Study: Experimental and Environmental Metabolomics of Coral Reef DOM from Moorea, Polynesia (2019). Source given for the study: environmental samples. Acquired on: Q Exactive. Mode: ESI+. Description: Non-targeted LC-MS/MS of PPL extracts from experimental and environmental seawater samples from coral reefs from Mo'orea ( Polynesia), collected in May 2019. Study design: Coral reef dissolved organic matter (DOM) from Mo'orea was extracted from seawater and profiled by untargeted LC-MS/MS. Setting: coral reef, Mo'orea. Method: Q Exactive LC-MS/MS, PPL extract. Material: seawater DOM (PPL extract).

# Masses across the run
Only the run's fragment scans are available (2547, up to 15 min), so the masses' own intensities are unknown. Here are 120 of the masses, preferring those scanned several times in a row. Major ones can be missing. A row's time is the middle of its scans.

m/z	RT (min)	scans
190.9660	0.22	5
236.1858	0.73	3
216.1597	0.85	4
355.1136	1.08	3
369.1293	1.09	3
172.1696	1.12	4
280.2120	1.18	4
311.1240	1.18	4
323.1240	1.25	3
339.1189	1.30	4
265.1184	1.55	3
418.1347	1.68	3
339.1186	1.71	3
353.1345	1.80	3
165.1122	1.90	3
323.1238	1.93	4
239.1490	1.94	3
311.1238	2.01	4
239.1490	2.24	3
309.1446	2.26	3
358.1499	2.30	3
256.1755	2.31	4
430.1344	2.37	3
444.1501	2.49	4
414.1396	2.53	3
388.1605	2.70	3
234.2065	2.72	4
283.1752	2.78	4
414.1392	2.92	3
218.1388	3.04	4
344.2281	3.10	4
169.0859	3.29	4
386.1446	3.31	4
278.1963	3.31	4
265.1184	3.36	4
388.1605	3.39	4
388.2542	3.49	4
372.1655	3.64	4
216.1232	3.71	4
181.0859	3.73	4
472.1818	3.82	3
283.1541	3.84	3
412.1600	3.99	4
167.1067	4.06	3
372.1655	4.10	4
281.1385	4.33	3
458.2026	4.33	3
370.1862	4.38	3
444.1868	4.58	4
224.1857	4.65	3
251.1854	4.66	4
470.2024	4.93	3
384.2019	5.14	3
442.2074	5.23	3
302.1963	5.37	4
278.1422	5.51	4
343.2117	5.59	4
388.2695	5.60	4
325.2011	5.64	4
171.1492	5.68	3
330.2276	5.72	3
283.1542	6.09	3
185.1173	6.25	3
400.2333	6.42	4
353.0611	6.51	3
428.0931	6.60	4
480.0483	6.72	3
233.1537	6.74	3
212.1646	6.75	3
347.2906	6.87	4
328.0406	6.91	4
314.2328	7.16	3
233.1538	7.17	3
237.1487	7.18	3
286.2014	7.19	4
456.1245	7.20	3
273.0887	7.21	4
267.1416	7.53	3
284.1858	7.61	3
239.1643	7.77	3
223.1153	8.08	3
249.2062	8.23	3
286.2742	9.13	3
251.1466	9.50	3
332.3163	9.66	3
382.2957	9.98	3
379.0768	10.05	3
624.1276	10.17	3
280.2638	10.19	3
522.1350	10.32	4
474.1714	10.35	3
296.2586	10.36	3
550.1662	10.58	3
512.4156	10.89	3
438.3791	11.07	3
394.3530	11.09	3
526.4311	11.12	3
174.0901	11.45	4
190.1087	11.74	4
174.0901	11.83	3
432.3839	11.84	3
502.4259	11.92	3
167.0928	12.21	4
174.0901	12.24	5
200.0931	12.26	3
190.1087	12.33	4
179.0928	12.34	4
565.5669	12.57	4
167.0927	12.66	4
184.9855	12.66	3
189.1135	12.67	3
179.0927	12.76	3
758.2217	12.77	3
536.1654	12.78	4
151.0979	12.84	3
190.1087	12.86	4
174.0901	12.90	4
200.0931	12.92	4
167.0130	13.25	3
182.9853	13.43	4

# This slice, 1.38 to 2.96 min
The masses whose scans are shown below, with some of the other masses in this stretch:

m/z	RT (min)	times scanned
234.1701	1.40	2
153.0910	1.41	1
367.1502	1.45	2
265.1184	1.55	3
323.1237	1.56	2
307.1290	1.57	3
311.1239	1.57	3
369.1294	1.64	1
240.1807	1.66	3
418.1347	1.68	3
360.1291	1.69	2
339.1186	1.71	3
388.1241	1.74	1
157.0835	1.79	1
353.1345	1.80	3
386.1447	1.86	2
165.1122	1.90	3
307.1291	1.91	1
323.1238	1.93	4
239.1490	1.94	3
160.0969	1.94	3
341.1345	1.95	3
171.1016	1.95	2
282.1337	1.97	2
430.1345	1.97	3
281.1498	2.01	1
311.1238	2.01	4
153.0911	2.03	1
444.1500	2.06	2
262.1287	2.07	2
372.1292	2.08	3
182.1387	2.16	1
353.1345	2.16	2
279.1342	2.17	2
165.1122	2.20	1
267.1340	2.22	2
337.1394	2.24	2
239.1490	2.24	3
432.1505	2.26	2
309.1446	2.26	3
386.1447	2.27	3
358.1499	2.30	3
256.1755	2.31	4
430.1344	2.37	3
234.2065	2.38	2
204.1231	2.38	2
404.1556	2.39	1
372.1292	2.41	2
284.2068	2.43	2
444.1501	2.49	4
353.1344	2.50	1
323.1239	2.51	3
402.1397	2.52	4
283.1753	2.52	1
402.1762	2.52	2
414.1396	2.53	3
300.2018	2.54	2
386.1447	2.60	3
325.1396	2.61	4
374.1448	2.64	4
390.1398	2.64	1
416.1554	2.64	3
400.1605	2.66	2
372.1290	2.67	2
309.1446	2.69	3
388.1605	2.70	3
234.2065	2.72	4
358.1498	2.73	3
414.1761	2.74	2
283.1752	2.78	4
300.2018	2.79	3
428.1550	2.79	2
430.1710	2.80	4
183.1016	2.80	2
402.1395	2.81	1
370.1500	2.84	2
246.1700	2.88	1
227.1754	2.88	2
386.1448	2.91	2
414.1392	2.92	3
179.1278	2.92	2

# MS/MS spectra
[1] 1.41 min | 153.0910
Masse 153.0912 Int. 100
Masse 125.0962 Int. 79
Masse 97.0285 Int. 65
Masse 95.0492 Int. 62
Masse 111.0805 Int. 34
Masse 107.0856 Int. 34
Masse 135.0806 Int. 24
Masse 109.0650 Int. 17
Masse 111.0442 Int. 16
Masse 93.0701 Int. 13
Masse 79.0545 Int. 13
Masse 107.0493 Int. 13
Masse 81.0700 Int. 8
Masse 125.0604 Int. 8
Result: Composition C9H13O2+; not identified further.
Peak formulas, by exact mass:
153.0912 C9H13O2+ (precursor)
135.0806 C9H11O+ (H2O lost)
125.0962 C8H13O+ (CO lost)
125.0604 C7H9O2+ (C2H4 lost)
111.0805 C7H11O+ (C2H2O lost)
111.0442 C6H7O2+ (C3H6 lost)
109.0650 C7H9O+ (C2H4O lost)
107.0856 C8H11+ (CH2O2 lost)
107.0493 C7H7O+ (C2H6O lost)
97.0285 C5H5O2+ (C4H8 lost)
95.0492 C6H7O+ (C3H6O lost)
93.0701 C7H9+ (C2H4O2 lost)
81.0700 C6H9+ (C3H4O2 lost)
79.0545 C6H7+ (C3H6O2 lost)

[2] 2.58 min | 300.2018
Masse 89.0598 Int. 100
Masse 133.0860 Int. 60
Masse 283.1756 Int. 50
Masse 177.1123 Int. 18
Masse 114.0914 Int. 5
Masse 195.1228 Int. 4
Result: C12H26O7, seen as [M+NH4]+; assigned to Hexaethylene glycol, OCCOCCOCCOCCOCCOCCO. Class: Organooxygen compounds.
Ranked candidates for C12H26O7 [M+NH4]+:
Hexaethylene glycol, OCCOCCOCCOCCOCCOCCO: 0.95
not listed: 0.05
Peak formulas, by exact mass:
283.1756 C12H27O7+ (NH3 lost)
195.1228 C8H19O5+ (piece *OCCOCCOCCOCCO)
133.0860 C6H13O3+ (piece *CCOCCOCCO)
89.0598 C4H9O2+ (piece *CCOCCO)

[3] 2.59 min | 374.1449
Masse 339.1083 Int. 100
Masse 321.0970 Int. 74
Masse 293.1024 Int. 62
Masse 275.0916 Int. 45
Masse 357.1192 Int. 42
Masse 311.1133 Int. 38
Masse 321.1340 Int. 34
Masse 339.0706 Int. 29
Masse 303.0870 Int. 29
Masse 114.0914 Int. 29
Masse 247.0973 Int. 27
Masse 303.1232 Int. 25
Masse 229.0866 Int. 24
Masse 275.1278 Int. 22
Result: Composition C16H24NO9+; not identified further.
Peak formulas, by exact mass:
357.1192 C16H21O9+ (NH3 lost)
339.1083 C16H19O8+ (H2O + NH3 lost)
321.0970 C16H17O7+ (2 H2O + NH3 lost)
311.1133 C15H19O7+ (CH5NO2 lost)
303.0870 C16H15O6+
293.1024 C15H17O6+
275.0916 C15H15O5+
247.0973 C14H15O4+
229.0866 C14H13O3+

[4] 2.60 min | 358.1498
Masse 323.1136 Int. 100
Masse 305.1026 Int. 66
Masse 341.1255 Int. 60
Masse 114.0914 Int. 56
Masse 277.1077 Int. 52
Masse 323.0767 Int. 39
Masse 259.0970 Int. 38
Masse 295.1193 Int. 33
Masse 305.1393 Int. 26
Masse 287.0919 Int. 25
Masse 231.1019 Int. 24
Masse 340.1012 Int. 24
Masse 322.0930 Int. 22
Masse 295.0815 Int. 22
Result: Composition C16H24NO8+; not identified further.
Peak formulas, by exact mass:
323.1136 C16H19O7+ (H2O + NH3 lost)
305.1026 C16H17O6+ (2 H2O + NH3 lost)
295.0815 C14H15O7+
287.0919 C16H15O5+
277.1077 C15H17O5+
259.0970 C15H15O4+
231.1019 C14H15O3+

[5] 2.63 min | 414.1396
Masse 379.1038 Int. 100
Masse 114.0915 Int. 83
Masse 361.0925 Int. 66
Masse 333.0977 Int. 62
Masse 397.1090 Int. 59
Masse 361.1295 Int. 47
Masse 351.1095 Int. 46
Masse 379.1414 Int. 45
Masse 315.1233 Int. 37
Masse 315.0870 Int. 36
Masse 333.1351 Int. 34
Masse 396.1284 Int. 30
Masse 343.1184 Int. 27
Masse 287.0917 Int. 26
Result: Composition C18H24NO10+; not identified further.
Peak formulas, by exact mass:
396.1284 C18H22NO9+ (H2O lost)
379.1038 C18H19O9+ (H2O + NH3 lost)
361.0925 C18H17O8+ (2 H2O + NH3 lost)
333.0977 C17H17O7+
315.0870 C17H15O6+
287.0917 C16H15O5+

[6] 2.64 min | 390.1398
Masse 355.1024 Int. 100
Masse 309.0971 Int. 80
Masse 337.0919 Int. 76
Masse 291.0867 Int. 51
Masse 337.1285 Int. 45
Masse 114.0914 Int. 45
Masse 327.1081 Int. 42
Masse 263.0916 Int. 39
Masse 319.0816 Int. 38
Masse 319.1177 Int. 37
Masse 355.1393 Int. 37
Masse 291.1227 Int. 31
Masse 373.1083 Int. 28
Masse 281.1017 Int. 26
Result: Composition C16H24NO10+; not identified further.
Peak formulas, by exact mass:
355.1024 C16H19O9+ (H2O + NH3 lost)
337.0919 C16H17O8+ (2 H2O + NH3 lost)
327.1081 C15H19O8+ (CH5NO2 lost)
319.0816 C16H15O7+
309.0971 C15H17O7+
291.0867 C15H15O6+
281.1017 C14H17O6+
263.0916 C14H15O5+

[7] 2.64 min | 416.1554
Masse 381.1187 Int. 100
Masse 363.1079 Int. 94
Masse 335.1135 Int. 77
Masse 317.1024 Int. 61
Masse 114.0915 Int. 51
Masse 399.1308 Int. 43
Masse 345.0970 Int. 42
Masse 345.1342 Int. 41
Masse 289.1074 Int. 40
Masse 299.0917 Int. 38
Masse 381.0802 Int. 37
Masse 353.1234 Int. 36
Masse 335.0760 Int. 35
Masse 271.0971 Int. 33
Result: Composition C18H26NO10+; not identified further.
Peak formulas, by exact mass:
381.1187 C18H21O9+ (H2O + NH3 lost)
363.1079 C18H19O8+ (2 H2O + NH3 lost)
353.1234 C17H21O8+ (CH5NO2 lost)
345.0970 C18H17O7+
335.1135 C17H19O7+
335.0760 C16H15O8+
317.1024 C17H17O6+
299.0917 C17H15O5+
289.1074 C16H17O5+
271.0971 C16H15O4+

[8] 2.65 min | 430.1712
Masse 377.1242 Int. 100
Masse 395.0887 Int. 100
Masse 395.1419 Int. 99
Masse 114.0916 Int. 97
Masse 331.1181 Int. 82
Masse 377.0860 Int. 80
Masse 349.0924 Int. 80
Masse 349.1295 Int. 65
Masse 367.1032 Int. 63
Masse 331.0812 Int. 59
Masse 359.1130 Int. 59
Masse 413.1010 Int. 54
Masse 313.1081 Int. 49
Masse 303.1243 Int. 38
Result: Composition C19H28NO10+; not identified further.
Peak formulas, by exact mass:
377.1242 C19H21O8+ (2 H2O + NH3 lost)
367.1032 C17H19O9+
359.1130 C19H19O7+
349.1295 C18H21O7+
349.0924 C17H17O8+
331.1181 C18H19O6+
331.0812 C17H15O7+
313.1081 C18H17O5+

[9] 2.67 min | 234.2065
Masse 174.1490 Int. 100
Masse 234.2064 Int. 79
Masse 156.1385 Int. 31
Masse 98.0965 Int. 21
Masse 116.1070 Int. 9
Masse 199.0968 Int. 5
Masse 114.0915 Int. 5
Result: Likely formula C12H27NO3 ([M+H]+, ion C12H28NO3+). Class: Organooxygen compounds.
Peak formulas, by exact mass:
234.2064 C12H28NO3+ (precursor)
174.1490 C9H20NO2+ (C3H8O lost)
156.1385 C9H18NO+
116.1070 C6H14NO+
114.0915 C6H12NO+
98.0965 C6H12N+

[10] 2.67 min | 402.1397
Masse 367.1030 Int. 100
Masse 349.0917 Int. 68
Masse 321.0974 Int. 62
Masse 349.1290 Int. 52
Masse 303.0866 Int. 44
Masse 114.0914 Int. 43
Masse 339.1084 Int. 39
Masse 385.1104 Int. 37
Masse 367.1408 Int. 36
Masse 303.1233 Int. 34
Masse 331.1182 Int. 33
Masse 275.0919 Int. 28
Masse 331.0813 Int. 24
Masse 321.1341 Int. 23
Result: Composition C17H24NO10+; not identified further.
Peak formulas, by exact mass:
367.1030 C17H19O9+ (H2O + NH3 lost)
349.0917 C17H17O8+ (2 H2O + NH3 lost)
339.1084 C16H19O8+ (CH5NO2 lost)
331.0813 C17H15O7+
321.0974 C16H17O7+
303.0866 C16H15O6+
275.0919 C15H15O5+

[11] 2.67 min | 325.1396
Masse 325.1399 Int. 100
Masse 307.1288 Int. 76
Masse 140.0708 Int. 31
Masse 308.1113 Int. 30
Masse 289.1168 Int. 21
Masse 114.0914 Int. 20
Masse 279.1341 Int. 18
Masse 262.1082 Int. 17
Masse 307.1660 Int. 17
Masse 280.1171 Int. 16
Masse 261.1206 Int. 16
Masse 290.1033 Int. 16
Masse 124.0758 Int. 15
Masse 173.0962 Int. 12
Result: Composition C15H21N2O6+; not identified further.
Peak formulas, by exact mass:
325.1399 C15H21N2O6+ (precursor)
307.1288 C15H19N2O5+ (H2O lost)
290.1033 C15H16NO5+ (H2O + NH3 lost)
279.1341 C14H19N2O4+ (CH2O2 lost)
262.1082 C14H16NO4+ (CH5NO2 lost)
173.0962 C12H13O+
140.0708 C7H10NO2+
124.0758 C7H10NO+
114.0914 C6H12NO+

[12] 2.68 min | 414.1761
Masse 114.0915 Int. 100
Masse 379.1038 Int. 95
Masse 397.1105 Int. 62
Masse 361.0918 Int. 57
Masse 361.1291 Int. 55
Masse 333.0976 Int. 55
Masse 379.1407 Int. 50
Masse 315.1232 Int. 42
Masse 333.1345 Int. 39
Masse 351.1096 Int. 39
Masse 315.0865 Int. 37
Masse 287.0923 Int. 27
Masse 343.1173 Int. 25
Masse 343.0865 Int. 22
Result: Composition C19H28NO9+; not identified further.
Peak formulas, by exact mass:
361.1291 C19H21O7+ (2 H2O + NH3 lost)
343.1173 C19H19O6+
333.1345 C18H21O6+
333.0976 C17H17O7+
315.1232 C18H19O5+
315.0865 C17H15O6+
287.0923 C16H15O5+

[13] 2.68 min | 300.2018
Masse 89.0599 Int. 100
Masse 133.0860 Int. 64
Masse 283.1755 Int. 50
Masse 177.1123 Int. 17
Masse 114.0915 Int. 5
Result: C12H26O7, seen as [M+NH4]+; assigned to Hexaethylene glycol, OCCOCCOCCOCCOCCOCCO. Class: Organooxygen compounds.
Ranked candidates for C12H26O7 [M+NH4]+:
Hexaethylene glycol, OCCOCCOCCOCCOCCOCCO: 0.95
not listed: 0.05
Peak formulas, by exact mass:
283.1755 C12H27O7+ (NH3 lost)
133.0860 C6H13O3+ (piece *CCOCCOCCO)
89.0599 C4H9O2+ (piece *CCOCCO)

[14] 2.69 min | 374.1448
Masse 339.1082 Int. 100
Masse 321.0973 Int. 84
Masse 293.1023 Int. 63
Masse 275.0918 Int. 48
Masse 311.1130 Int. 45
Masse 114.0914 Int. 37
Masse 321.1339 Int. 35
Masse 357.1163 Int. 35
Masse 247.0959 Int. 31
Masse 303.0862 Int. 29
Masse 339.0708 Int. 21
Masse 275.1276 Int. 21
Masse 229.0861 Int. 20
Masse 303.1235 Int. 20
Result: Composition C16H24NO9+; not identified further.
Peak formulas, by exact mass:
339.1082 C16H19O8+ (H2O + NH3 lost)
321.0973 C16H17O7+ (2 H2O + NH3 lost)
311.1130 C15H19O7+ (CH5NO2 lost)
303.0862 C16H15O6+
293.1023 C15H17O6+
275.0918 C15H15O5+
247.0959 C14H15O4+
229.0861 C14H13O3+

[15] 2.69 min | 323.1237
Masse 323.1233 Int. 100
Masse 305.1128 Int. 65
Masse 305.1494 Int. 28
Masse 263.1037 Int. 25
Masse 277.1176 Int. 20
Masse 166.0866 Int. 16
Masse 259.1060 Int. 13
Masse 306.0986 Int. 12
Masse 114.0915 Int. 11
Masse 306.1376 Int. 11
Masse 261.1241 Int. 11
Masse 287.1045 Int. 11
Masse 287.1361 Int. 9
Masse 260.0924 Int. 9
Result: Composition C15H19N2O6+; not identified further.
Peak formulas, by exact mass:
323.1233 C15H19N2O6+ (precursor)
305.1128 C15H17N2O5+ (H2O lost)
277.1176 C14H17N2O4+ (CH2O2 lost)
263.1037 C13H15N2O4+ (C2H4O2 lost)
261.1241 C14H17N2O3+ (CH2O3 lost)
260.0924 C14H14NO4+ (CH5NO2 lost)
259.1060 C11H17NO6+•
166.0866 C9H12NO2+
114.0915 C6H12NO+

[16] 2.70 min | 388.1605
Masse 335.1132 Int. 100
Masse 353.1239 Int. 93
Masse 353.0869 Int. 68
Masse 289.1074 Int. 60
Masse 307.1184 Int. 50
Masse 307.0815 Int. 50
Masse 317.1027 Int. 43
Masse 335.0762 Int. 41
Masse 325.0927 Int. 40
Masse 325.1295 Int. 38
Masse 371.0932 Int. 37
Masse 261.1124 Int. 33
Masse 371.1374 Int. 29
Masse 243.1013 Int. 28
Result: Composition C17H26NO9+; not identified further.
Peak formulas, by exact mass:
353.1239 C17H21O8+ (H2O + NH3 lost)
335.1132 C17H19O7+ (2 H2O + NH3 lost)
325.1295 C16H21O7+ (CH5NO2 lost)
325.0927 C15H17O8+
317.1027 C17H17O6+
307.1184 C16H19O6+
307.0815 C15H15O7+
289.1074 C16H17O5+
261.1124 C15H17O4+
243.1013 C15H15O3+

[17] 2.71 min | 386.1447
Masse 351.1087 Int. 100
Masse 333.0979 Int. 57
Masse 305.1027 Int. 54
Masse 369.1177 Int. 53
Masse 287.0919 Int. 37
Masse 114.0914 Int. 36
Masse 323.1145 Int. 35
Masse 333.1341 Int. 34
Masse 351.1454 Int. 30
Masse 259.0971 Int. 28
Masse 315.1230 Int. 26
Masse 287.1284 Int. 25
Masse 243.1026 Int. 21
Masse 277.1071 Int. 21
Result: Composition C17H24NO9+; not identified further.
Peak formulas, by exact mass:
369.1177 C17H21O9+ (NH3 lost)
351.1087 C17H19O8+ (H2O + NH3 lost)
333.0979 C17H17O7+ (2 H2O + NH3 lost)
305.1027 C16H17O6+
287.0919 C16H15O5+
277.1071 C15H17O5+
259.0971 C15H15O4+
243.1026 C15H15O3+

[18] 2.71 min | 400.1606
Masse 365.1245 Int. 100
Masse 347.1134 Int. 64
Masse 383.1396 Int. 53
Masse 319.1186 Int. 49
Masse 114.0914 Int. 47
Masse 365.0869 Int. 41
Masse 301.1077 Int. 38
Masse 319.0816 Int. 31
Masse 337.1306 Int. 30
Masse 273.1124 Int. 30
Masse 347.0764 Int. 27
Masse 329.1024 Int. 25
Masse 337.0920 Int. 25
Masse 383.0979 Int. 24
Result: Composition C18H26NO9+; not identified further.
Peak formulas, by exact mass:
365.1245 C18H21O8+ (H2O + NH3 lost)
347.1134 C18H19O7+ (2 H2O + NH3 lost)
337.0920 C16H17O8+
329.1024 C18H17O6+
319.1186 C17H19O6+
319.0816 C16H15O7+
301.1077 C17H17O5+
273.1124 C16H17O4+

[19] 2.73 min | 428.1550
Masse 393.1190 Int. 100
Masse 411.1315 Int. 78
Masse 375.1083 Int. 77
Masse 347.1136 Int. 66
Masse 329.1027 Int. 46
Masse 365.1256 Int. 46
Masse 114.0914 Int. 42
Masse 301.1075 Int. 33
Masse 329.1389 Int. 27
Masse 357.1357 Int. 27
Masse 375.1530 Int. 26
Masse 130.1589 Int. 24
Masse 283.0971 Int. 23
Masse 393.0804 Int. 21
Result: Composition C19H26NO10+; not identified further.
Peak formulas, by exact mass:
393.1190 C19H21O9+ (H2O + NH3 lost)
375.1530 C16H25NO9+•
375.1083 C19H19O8+ (2 H2O + NH3 lost)
347.1136 C18H19O7+
329.1027 C18H17O6+
301.1075 C17H17O5+
283.0971 C17H15O4+

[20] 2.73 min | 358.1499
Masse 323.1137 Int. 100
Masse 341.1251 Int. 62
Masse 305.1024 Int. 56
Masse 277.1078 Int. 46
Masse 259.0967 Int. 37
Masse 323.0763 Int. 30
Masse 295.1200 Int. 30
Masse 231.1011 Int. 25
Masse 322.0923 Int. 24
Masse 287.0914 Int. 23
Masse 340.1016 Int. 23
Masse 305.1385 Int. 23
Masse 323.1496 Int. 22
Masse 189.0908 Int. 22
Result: Composition C16H24NO8+; not identified further.
Peak formulas, by exact mass:
323.1137 C16H19O7+ (H2O + NH3 lost)
305.1024 C16H17O6+ (2 H2O + NH3 lost)
287.0914 C16H15O5+
277.1078 C15H17O5+
259.0967 C15H15O4+
231.1011 C14H15O3+
189.0908 C12H13O2+

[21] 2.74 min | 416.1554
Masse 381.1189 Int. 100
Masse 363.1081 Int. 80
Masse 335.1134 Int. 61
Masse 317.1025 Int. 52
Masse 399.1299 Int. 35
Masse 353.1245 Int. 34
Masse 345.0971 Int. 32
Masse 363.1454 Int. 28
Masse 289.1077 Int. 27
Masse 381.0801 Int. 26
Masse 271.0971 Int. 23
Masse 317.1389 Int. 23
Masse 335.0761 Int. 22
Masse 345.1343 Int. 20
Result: Composition C18H26NO10+; not identified further.
Peak formulas, by exact mass:
399.1299 C18H23O10+ (NH3 lost)
381.1189 C18H21O9+ (H2O + NH3 lost)
363.1081 C18H19O8+ (2 H2O + NH3 lost)
353.1245 C17H21O8+ (CH5NO2 lost)
345.0971 C18H17O7+
335.1134 C17H19O7+
335.0761 C16H15O8+
317.1025 C17H17O6+
289.1077 C16H17O5+
271.0971 C16H15O4+

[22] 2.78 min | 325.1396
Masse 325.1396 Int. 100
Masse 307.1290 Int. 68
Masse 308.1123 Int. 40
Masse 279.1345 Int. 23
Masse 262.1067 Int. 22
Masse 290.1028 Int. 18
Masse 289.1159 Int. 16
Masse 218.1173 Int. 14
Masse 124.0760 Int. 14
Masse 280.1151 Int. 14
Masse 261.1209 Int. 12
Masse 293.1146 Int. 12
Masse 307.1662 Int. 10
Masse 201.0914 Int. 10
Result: Composition C15H21N2O6+; not identified further.
Peak formulas, by exact mass:
325.1396 C15H21N2O6+ (precursor)
308.1123 C15H18NO6+ (NH3 lost)
307.1290 C15H19N2O5+ (H2O lost)
290.1028 C15H16NO5+ (H2O + NH3 lost)
279.1345 C14H19N2O4+ (CH2O2 lost)
262.1067 C14H16NO4+ (CH5NO2 lost)
218.1173 C13H16NO2+
201.0914 C13H13O2+
124.0760 C7H10NO+

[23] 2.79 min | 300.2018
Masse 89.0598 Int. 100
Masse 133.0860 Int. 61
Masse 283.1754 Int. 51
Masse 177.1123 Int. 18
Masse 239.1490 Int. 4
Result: C12H26O7, seen as [M+NH4]+; assigned to Hexaethylene glycol, OCCOCCOCCOCCOCCOCCO. Class: Organooxygen compounds.
Ranked candidates for C12H26O7 [M+NH4]+:
Hexaethylene glycol, OCCOCCOCCOCCOCCOCCO: 0.95
not listed: 0.05
Peak formulas, by exact mass:
283.1754 C12H27O7+ (NH3 lost)
239.1490 C10H23O6+ (piece *OCCOCCOCCOCCOCCO)
133.0860 C6H13O3+ (piece *CCOCCOCCO)
89.0598 C4H9O2+ (piece *CCOCCO)

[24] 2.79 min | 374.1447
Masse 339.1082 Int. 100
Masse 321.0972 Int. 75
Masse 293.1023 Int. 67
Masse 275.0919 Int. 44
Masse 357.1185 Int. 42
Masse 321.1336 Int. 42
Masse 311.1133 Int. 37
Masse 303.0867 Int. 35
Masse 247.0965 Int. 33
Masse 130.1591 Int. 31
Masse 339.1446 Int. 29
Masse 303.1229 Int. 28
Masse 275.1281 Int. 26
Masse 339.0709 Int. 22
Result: Composition C16H24NO9+; not identified further.
Peak formulas, by exact mass:
357.1185 C16H21O9+ (NH3 lost)
339.1082 C16H19O8+ (H2O + NH3 lost)
321.0972 C16H17O7+ (2 H2O + NH3 lost)
311.1133 C15H19O7+ (CH5NO2 lost)
303.0867 C16H15O6+
293.1023 C15H17O6+
275.0919 C15H15O5+
247.0965 C14H15O4+

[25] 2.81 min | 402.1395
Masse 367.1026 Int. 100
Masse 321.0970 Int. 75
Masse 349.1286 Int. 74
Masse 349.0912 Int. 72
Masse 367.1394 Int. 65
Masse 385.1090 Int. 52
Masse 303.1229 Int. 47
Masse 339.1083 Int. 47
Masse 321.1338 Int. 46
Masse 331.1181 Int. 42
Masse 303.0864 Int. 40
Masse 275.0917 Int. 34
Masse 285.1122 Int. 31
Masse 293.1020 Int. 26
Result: Likely formula C17H20O10 ([M+NH4]+, ion C17H24NO10+).
Peak formulas, by exact mass:
367.1026 C17H19O9+ (H2O + NH3 lost)
349.0912 C17H17O8+ (2 H2O + NH3 lost)
339.1083 C16H19O8+ (CH5NO2 lost)
321.0970 C16H17O7+
303.0864 C16H15O6+
293.1020 C15H17O6+
275.0917 C15H15O5+

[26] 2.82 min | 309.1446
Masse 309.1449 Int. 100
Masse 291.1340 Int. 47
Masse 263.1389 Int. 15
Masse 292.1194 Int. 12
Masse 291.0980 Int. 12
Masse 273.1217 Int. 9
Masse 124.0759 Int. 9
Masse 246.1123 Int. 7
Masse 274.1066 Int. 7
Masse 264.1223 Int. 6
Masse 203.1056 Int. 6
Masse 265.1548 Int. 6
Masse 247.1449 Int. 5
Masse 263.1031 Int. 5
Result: Composition C15H21N2O5+; not identified further.
Peak formulas, by exact mass:
309.1449 C15H21N2O5+ (precursor)
291.1340 C15H19N2O4+ (H2O lost)
265.1548 C14H21N2O3+ (CO2 lost)
264.1223 C14H18NO4+ (CH3NO lost)
263.1389 C14H19N2O3+ (CH2O2 lost)
263.1031 C13H15N2O4+ (C2H6O lost)
247.1449 C14H19N2O2+ (CH2O3 lost)
246.1123 C14H16NO3+ (CH5NO2 lost)
124.0759 C7H10NO+

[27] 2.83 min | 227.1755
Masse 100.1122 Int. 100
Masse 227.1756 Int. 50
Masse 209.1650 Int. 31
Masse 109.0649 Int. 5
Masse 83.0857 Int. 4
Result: Composition C12H23N2O2+; not identified further.
Peak formulas, by exact mass:
227.1756 C12H23N2O2+ (precursor)
209.1650 C12H21N2O+ (H2O lost)
109.0649 C7H9O+
100.1122 C6H14N+
83.0857 C6H11+

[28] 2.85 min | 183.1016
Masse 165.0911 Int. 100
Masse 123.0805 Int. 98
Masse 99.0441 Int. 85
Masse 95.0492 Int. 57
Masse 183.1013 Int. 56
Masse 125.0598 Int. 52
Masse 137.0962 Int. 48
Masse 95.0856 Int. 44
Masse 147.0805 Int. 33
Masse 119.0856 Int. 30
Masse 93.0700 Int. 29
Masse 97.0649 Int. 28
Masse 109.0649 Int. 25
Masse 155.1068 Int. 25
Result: Composition C10H15O3+; not identified further.
Peak formulas, by exact mass:
183.1013 C10H15O3+ (precursor)
165.0911 C10H13O2+ (H2O lost)
155.1068 C9H15O2+ (CO lost)
147.0805 C10H11O+ (2 H2O lost)
137.0962 C9H13O+ (CH2O2 lost)
125.0598 C7H9O2+ (C3H6O lost)
123.0805 C8H11O+ (C2H4O2 lost)
119.0856 C9H11+ (CH2O2 + H2O lost)
109.0649 C7H9O+ (C3H6O2 lost)
99.0441 C5H7O2+ (C5H8O lost)
97.0649 C6H9O+ (C4H6O2 lost)
95.0856 C7H11+ (C3H4O3 lost)
95.0492 C6H7O+ (C4H8O2 lost)
93.0700 C7H9+ (C3H6O3 lost)

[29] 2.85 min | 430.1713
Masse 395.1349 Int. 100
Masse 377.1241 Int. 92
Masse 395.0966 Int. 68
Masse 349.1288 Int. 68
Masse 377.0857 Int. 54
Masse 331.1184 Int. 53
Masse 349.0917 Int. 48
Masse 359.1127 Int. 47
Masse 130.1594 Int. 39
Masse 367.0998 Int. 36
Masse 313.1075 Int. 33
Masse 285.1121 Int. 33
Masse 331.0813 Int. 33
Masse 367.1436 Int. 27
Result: Composition C19H28NO10+; not identified further.
Peak formulas, by exact mass:
395.1349 C19H23O9+ (H2O + NH3 lost)
377.1241 C19H21O8+ (2 H2O + NH3 lost)
359.1127 C19H19O7+
349.1288 C18H21O7+
349.0917 C17H17O8+
331.1184 C18H19O6+
331.0813 C17H15O7+
313.1075 C18H17O5+
285.1121 C17H17O4+

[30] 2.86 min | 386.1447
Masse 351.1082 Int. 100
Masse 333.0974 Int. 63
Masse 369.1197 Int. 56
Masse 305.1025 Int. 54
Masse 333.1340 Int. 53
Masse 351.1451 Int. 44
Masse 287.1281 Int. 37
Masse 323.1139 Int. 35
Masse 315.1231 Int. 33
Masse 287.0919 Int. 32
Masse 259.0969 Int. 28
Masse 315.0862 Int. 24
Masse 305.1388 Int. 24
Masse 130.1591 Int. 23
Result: Likely formula C17H20O9 ([M+NH4]+, ion C17H24NO9+).
Peak formulas, by exact mass:
351.1082 C17H19O8+ (H2O + NH3 lost)
333.0974 C17H17O7+ (2 H2O + NH3 lost)
315.0862 C17H15O6+
305.1025 C16H17O6+
287.0919 C16H15O5+
259.0969 C15H15O4+

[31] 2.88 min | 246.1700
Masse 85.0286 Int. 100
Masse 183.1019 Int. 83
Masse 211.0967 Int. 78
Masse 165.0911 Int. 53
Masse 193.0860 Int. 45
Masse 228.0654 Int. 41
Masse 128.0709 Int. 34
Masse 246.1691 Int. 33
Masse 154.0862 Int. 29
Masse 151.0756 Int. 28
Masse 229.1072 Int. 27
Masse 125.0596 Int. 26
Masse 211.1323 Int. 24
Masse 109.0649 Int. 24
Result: Composition C12H24NO4+; not identified further.
Peak formulas, by exact mass:
246.1691 C12H24NO4+ (precursor)
211.1323 C12H19O3+ (H2O + NH3 lost)
183.1019 C10H15O3+
165.0911 C10H13O2+
151.0756 C9H11O2+
125.0596 C7H9O2+
109.0649 C7H9O+
85.0286 C4H5O2+

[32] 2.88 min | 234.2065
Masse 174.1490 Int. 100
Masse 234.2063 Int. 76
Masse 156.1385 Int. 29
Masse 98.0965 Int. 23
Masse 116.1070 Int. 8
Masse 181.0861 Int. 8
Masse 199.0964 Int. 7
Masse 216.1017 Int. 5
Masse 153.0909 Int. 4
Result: Likely formula C12H27NO3 ([M+H]+, ion C12H28NO3+). Class: Organooxygen compounds.
Peak formulas, by exact mass:
234.2063 C12H28NO3+ (precursor)
174.1490 C9H20NO2+ (C3H8O lost)
156.1385 C9H18NO+
116.1070 C6H14NO+
98.0965 C6H12N+

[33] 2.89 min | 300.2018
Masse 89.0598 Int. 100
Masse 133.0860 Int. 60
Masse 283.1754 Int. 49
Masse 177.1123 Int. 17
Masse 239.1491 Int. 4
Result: C12H26O7, seen as [M+NH4]+; assigned to Hexaethylene glycol, OCCOCCOCCOCCOCCOCCO. Class: Organooxygen compounds.
Ranked candidates for C12H26O7 [M+NH4]+:
Hexaethylene glycol, OCCOCCOCCOCCOCCOCCO: 0.95
not listed: 0.05
Peak formulas, by exact mass:
283.1754 C12H27O7+ (NH3 lost)
239.1491 C10H23O6+ (piece *OCCOCCOCCOCCOCCO)
133.0860 C6H13O3+ (piece *CCOCCOCCO)
89.0598 C4H9O2+ (piece *CCOCCO)

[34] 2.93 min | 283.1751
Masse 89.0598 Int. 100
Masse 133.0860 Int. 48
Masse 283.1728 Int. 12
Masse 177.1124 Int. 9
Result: This mass peaks at the same time as that of scan 13, and together they fit one molecule, C12H26O7, as [M+NH4]+ there and [M+H]+ here. [M+H]+, C12H26O7, C(CO)OCCOCCOCCOCCOCCO, Hexaethylene glycol [level 2]. Class: Organooxygen compounds.
Peak formulas, by exact mass:
283.1728 C12H27O7+ (precursor)
177.1124 C8H17O4+ (piece *CCOCCOCCOCCO)
133.0860 C6H13O3+ (piece *CCOCCOCCO)
89.0598 C4H9O2+ (piece *CCOCCO)

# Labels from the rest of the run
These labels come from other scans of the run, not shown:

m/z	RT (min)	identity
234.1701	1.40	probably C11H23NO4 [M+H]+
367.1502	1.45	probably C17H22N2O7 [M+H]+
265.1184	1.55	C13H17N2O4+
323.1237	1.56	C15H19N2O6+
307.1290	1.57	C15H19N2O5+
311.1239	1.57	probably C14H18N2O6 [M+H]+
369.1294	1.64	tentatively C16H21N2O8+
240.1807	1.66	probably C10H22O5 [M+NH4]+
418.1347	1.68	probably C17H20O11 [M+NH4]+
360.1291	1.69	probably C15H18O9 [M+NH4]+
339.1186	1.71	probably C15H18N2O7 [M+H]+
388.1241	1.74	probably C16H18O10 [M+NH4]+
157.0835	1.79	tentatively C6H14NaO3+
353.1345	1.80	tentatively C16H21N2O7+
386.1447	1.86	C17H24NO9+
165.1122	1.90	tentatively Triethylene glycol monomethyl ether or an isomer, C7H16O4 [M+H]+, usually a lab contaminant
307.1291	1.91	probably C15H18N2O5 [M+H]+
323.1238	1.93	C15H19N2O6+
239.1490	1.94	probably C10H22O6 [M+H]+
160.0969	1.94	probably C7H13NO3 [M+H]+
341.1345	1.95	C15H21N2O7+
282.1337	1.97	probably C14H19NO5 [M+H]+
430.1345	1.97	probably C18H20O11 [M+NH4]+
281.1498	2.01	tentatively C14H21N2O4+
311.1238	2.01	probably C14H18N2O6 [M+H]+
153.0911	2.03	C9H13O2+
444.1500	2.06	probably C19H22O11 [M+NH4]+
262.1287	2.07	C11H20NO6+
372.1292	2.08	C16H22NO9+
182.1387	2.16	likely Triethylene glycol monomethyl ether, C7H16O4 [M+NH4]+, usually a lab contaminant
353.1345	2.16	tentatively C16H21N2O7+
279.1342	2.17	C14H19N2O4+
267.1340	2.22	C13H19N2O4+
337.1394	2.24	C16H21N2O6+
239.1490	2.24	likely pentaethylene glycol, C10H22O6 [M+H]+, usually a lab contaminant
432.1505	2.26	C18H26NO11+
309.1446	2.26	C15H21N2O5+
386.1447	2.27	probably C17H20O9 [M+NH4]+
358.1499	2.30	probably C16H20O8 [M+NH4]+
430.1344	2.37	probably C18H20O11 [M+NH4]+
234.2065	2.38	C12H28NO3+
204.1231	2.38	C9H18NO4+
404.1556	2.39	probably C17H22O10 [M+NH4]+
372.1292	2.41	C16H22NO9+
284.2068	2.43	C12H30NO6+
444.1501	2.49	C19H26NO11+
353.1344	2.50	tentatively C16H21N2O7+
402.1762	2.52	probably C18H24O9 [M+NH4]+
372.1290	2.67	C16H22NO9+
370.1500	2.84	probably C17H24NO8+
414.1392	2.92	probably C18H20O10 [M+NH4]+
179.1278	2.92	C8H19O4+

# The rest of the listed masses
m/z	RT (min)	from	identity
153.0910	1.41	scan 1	C9H13O2+
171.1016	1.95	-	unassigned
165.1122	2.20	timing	probably [M+H]+ of the molecule that gives 182.1387 (likely Triethylene glycol monomethyl ether), usually a lab contaminant
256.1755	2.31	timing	probably [M+NH4]+ of the molecule that gives 239.1490 (likely pentaethylene glycol), usually a lab contaminant
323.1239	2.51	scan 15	C15H19N2O6+
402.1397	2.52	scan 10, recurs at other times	C17H24NO10+ (perhaps background, or a peak's tail)
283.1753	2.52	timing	probably [M+H]+ of the molecule that gives 300.2018 (Hexaethylene glycol), usually a lab contaminant
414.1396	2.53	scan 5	C18H24NO10+
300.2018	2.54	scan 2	Hexaethylene glycol, C12H26O7 [M+NH4]+, usually a lab contaminant
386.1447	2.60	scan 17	C17H24NO9+
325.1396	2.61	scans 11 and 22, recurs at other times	C15H21N2O6+ (perhaps background, or a peak's tail)
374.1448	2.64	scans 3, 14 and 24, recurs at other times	C16H24NO9+ (perhaps background, or a peak's tail)
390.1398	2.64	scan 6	C16H24NO10+
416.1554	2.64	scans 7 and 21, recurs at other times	C18H26NO10+ (perhaps background, or a peak's tail)
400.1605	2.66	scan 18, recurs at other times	C18H26NO9+ (perhaps background, or a peak's tail)
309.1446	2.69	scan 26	C15H21N2O5+
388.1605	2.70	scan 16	C17H26NO9+
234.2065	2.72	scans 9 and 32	probably C12H27NO3 [M+H]+
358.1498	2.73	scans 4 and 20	C16H24NO8+
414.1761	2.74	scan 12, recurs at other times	C19H28NO9+ (perhaps background, or a peak's tail)
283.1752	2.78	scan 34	putatively Hexaethylene glycol, C12H26O7 [M+H]+, usually a lab contaminant
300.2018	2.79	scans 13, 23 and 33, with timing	probably [M+NH4]+ of the molecule that gives 283.1752 (putatively Hexaethylene glycol), usually a lab contaminant
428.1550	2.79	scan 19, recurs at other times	C19H26NO10+ (perhaps background, or a peak's tail)
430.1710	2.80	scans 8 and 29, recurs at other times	C19H28NO10+ (perhaps background, or a peak's tail)
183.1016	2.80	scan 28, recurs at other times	C10H15O3+ (perhaps background, or a peak's tail)
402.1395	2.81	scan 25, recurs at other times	probably C17H20O10 [M+NH4]+ (perhaps background, or a peak's tail)
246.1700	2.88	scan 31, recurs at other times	C12H24NO4+ (perhaps background, or a peak's tail)
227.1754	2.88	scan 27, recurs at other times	C12H23N2O2+ (perhaps background, or a peak's tail)
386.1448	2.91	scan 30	probably C17H20O9 [M+NH4]+

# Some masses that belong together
- At 2.16 min, 2 masses probably come from one molecule, likely Triethylene glycol monomethyl ether (C7H16O4), usually a lab contaminant: 182.1387 [M+NH4]+ and 165.1122 [M+H]+.
- At 2.24 min, 2 masses probably come from one molecule, likely pentaethylene glycol (C10H22O6), usually a lab contaminant: 239.1490 [M+H]+ and 256.1755 [M+NH4]+.
- At 2.54 min, 2 masses probably come from one molecule, Hexaethylene glycol (C12H26O7), usually a lab contaminant: 300.2018 [M+NH4]+ and 283.1753 [M+H]+.
- At 2.78 min, 2 masses probably come from one molecule, putatively Hexaethylene glycol (C12H26O7), usually a lab contaminant: 283.1752 [M+H]+ and 300.2018 [M+NH4]+.